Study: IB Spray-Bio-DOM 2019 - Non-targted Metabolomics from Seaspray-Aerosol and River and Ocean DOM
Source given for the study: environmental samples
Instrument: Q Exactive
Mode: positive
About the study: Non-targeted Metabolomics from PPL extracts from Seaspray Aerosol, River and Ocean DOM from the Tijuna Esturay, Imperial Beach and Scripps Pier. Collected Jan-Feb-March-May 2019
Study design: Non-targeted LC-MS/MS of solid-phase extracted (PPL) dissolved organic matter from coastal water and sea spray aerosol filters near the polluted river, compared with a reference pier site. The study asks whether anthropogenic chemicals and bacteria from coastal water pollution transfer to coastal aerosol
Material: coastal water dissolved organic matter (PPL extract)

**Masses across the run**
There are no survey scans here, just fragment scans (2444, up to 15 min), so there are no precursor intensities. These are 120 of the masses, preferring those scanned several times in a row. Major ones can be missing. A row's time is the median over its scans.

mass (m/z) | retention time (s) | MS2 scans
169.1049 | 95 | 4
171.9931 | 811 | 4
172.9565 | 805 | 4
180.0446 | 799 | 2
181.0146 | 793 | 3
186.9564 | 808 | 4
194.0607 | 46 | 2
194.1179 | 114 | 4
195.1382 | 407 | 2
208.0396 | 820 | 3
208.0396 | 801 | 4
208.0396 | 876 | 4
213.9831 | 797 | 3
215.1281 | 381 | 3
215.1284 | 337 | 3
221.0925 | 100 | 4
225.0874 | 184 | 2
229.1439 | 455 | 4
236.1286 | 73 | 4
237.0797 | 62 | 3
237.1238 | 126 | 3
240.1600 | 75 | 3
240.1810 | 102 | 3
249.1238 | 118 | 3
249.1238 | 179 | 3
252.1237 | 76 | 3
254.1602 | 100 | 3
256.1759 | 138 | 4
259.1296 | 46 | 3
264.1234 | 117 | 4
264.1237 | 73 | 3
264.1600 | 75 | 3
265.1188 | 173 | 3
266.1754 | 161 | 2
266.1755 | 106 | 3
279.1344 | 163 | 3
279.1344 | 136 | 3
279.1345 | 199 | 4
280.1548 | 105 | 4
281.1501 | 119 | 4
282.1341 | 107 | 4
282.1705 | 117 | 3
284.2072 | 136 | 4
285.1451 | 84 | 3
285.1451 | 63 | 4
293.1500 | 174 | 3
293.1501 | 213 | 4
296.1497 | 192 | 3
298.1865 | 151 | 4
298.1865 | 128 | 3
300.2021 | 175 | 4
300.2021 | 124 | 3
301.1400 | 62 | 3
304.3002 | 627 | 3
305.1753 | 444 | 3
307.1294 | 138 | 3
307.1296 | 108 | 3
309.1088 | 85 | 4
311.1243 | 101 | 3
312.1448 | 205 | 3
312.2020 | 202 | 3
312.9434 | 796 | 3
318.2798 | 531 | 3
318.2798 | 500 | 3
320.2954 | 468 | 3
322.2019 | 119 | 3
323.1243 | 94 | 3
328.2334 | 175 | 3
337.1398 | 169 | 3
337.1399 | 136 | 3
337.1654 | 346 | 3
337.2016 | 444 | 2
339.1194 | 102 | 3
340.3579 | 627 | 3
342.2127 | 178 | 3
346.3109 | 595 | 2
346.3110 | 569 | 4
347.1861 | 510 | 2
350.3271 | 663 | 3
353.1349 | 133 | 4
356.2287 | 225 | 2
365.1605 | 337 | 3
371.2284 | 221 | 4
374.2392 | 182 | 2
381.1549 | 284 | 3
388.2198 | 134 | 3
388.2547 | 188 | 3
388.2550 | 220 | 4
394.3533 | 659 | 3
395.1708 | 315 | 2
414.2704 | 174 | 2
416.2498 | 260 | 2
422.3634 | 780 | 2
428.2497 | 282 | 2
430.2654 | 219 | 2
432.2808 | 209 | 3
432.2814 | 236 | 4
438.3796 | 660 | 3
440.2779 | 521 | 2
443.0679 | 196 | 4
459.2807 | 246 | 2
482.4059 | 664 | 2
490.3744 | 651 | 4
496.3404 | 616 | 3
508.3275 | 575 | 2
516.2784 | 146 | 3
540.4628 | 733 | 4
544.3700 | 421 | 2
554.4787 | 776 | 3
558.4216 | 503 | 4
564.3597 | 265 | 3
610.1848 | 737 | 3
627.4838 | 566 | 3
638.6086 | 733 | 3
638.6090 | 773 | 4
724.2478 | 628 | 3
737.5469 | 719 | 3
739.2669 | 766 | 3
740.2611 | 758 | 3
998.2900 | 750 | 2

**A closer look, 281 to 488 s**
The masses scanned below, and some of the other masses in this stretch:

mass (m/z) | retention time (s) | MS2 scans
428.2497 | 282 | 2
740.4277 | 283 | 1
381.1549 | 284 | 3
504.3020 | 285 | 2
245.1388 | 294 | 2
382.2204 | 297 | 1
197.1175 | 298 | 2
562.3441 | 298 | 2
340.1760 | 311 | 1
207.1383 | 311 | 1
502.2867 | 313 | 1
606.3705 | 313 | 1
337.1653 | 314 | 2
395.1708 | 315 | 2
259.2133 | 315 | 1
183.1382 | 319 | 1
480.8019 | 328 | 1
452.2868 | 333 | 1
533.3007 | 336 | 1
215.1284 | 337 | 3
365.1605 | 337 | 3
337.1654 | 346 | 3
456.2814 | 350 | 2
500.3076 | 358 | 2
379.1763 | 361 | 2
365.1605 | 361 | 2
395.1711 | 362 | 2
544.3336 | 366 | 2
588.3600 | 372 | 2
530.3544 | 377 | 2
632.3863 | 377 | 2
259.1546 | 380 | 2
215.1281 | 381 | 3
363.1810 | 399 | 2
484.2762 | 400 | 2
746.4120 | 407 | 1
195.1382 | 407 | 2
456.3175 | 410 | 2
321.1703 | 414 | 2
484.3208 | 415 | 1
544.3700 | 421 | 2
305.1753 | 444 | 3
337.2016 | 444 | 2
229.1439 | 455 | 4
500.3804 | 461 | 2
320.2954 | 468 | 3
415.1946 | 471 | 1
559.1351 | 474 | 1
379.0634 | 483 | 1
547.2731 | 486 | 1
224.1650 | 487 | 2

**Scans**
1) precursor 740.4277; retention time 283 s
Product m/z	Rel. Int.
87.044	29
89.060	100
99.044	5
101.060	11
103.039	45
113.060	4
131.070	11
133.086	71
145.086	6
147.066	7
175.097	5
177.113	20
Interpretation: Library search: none. No formula scored well. Low-mass fragments fit 133.086 C6H13O3+, 103.039 C4H7O3+, 101.060 C5H9O2+, 89.060 C4H9O2+, 87.044 C4H7O2+. Commonly read as 133.086 (polyethylene glycol unit), 89.060 (polyethylene glycol unit), though other structures fit.

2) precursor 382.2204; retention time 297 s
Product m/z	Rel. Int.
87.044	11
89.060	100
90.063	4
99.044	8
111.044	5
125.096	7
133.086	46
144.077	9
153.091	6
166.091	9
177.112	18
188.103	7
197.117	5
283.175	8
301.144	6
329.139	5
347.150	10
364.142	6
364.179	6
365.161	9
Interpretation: Best ion formula, uncertain: C18H33NNaO6+. This ion alone may not settle the call.

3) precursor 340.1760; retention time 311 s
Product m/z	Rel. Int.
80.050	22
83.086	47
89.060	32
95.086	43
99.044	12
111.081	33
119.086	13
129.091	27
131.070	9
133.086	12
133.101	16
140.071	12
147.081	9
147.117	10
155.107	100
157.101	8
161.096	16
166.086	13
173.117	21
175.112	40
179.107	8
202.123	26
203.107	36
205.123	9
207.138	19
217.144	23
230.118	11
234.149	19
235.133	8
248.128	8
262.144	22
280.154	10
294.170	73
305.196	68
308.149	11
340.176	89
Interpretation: Ion formula C17H26NO6+; adduct and structure open.

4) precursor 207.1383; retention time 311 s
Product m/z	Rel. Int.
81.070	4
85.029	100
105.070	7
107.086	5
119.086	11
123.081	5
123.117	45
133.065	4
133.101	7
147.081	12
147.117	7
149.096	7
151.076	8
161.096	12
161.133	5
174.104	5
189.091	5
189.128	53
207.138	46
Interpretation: Ion formula C13H19O2+; adduct and structure open.

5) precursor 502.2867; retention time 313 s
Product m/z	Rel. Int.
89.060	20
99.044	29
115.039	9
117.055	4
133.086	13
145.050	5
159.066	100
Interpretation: Level 4: C21H40O12 | [M+NH4]+.

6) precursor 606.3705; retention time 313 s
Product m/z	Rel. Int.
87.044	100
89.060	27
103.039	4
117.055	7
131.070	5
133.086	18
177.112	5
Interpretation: Ion C26H56NO14+, likely [M+NH4]+ of C26H52O14; structure open. Class: Carboxylic acids and derivatives.
Possible structures for C26H52O14 [M+NH4]+ (probability): CC(=O)OCCOCCOCCOCCOCCOCCOCCOCCOCCOCCOCCOCCO (in silico), p=0.23; something else, p=0.77

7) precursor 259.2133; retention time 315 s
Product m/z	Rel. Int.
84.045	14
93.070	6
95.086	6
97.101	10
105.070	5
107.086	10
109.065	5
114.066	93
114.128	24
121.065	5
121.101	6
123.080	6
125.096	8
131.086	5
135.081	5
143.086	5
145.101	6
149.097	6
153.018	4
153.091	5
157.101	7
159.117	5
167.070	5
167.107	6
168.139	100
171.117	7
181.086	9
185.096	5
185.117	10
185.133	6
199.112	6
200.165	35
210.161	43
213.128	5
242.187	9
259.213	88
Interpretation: Best ion formula, uncertain: C12H27N4O2+.

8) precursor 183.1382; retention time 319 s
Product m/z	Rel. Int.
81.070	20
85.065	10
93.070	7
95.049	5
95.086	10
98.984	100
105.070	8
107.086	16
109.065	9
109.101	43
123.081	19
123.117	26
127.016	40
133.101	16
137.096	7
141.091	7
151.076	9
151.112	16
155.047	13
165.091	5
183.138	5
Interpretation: Ion formula C11H19O2+; adduct and structure open.

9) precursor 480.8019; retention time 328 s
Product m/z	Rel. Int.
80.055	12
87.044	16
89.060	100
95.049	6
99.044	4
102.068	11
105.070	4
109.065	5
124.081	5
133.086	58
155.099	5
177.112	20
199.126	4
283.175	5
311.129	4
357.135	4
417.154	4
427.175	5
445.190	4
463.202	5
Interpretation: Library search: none. No formula scored well. Low-mass fragments fit 133.086 C6H13O3+, 95.049 C6H7O+, 89.060 C4H9O2+, 87.044 C4H7O2+. Commonly read as 133.086 (polyethylene glycol unit), 89.060 (polyethylene glycol unit), though other structures fit.

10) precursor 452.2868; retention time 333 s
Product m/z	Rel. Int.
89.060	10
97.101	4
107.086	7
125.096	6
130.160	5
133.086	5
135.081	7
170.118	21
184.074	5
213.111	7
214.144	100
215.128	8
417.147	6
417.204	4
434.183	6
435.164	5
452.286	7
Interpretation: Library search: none. Ranked ion formulas (unconfirmed): C21H42NO9+ 0.24. Low-mass fragments fit 170.118 C9H16NO2+, 135.081 C9H11O+, 125.096 C8H13O+, 107.086 C8H11+, 89.060 C4H9O2+.

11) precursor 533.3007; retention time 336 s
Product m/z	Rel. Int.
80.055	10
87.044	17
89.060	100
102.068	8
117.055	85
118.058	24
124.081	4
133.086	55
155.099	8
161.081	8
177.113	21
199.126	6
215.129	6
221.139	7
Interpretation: Best ion formula, uncertain: C22H46NO13+. What was isolated is the M+1 isotope of that ion.

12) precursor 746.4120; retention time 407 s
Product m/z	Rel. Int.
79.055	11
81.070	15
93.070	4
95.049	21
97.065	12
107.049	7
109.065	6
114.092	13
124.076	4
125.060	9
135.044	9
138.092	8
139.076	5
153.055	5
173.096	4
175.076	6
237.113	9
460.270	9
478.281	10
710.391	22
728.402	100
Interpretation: Ion C40H60NO12+, likely [M+H]+ of C40H59NO12; structure open.

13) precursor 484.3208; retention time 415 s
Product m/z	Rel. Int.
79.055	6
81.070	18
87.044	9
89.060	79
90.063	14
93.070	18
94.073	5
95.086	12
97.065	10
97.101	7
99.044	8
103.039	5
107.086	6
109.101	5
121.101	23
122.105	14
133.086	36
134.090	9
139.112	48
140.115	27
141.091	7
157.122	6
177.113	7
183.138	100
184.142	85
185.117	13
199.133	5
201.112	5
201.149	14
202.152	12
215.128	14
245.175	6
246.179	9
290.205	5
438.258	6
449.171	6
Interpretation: Ion C23H47O10+, likely [M+H]+ of C23H46O10; structure open. What was isolated is the M+1 isotope of that ion.

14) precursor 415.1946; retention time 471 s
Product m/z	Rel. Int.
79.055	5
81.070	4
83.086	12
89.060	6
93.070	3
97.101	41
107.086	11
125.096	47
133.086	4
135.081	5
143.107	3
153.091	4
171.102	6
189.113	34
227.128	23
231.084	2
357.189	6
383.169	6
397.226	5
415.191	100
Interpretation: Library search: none. Ranked ion formulas (unconfirmed): C24H31O4S+ 0.74. Top candidate: [M+H]+ of C24H30O4S. Precursor loses CH4O to 383.169. Low-mass fragments fit 125.096 C8H13O+, 107.086 C8H11+, 97.101 C7H13+, 89.060 C4H9O2+, 83.086 C6H11+.

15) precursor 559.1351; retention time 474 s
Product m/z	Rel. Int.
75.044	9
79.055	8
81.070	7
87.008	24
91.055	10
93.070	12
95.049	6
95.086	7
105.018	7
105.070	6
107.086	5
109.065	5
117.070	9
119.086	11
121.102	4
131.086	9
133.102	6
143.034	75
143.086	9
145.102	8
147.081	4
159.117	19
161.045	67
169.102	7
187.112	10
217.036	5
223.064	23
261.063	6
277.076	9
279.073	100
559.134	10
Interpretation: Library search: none. Ranked ion formulas (unconfirmed): C29H23N2O10+ 0.26. Low-mass fragments fit 161.045 C6H9O5+, 159.117 C12H15+, 143.034 C6H7O4+, 93.070 C7H9+, 87.008 C3H3O3+.

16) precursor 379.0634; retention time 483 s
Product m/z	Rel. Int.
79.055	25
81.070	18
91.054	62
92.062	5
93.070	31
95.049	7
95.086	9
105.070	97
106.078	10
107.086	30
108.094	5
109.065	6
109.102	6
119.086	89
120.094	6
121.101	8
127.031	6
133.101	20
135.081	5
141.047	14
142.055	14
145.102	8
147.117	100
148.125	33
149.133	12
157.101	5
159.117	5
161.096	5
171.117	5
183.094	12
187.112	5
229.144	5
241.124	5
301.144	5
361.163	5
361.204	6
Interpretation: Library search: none. No formula scored well. Low-mass fragments fit 147.117 C11H15+, 119.086 C9H11+, 105.070 C8H9+, 93.070 C7H9+, 91.054 C7H7+. Commonly read as 91.054 (benzyl or tropylium), though other structures fit.

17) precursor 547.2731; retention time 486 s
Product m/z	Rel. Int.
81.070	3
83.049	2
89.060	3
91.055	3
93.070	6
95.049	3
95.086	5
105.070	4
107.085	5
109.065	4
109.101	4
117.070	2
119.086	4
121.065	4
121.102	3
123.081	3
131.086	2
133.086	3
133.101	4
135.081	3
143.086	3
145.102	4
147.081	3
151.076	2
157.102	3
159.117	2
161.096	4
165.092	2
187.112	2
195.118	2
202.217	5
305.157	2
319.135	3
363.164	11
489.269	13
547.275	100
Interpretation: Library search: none. No formula scored well. Low-mass fragments fit 109.065 C7H9O+, 107.085 C8H11+, 105.070 C8H9+, 95.086 C7H11+, 93.070 C7H9+.

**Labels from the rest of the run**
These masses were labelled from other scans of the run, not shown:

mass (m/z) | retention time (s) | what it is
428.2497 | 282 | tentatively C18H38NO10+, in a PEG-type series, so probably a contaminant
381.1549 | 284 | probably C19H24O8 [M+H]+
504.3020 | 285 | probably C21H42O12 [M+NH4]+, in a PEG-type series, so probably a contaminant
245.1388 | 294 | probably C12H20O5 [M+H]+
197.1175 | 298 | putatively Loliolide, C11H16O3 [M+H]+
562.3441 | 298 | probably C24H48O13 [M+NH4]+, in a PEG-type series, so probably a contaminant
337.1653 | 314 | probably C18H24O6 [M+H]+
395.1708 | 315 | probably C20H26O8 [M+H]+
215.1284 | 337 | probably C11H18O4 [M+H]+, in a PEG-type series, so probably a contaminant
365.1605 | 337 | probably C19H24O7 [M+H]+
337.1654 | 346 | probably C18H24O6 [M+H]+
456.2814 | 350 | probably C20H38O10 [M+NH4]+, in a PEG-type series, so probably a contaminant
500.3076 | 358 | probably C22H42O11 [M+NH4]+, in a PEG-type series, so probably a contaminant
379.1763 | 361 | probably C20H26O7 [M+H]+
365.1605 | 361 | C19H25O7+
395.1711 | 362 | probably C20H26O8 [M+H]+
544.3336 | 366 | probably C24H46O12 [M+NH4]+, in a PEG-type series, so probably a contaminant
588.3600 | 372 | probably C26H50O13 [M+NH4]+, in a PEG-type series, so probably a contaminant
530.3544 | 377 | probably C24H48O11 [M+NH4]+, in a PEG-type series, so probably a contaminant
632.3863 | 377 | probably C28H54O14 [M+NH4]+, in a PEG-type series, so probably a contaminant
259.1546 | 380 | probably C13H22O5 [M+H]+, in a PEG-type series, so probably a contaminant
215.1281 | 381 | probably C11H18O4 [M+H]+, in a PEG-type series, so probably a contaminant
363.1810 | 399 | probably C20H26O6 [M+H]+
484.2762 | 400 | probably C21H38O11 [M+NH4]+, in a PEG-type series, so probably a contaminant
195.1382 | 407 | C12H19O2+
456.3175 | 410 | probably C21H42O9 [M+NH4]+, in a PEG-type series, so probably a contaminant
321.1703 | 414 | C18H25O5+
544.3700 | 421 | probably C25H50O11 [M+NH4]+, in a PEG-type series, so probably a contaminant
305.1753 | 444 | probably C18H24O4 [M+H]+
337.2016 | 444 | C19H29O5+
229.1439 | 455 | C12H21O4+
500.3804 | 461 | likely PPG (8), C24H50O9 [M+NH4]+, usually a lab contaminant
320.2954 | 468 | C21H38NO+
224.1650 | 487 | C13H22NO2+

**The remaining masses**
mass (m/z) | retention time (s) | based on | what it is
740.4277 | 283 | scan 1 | unassigned
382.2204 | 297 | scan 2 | tentatively C18H33NNaO6+
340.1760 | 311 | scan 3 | C17H26NO6+
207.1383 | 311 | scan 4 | C13H19O2+
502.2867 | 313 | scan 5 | probably C21H40O12 [M+NH4]+
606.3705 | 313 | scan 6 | probably C26H52O14 [M+NH4]+, in a PEG-type series, so probably a contaminant
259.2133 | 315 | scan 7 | tentatively C12H27N4O2+
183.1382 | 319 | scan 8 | C11H19O2+
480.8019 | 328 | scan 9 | unassigned
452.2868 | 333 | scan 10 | unassigned
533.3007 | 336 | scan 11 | perhaps an isotope peak of C22H46NO13+
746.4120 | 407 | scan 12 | probably C40H59NO12 [M+H]+
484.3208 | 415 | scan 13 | perhaps an isotope peak of C23H47O10+
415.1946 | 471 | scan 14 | unassigned
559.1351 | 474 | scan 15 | unassigned
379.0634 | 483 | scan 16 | unassigned
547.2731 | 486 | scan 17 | unassigned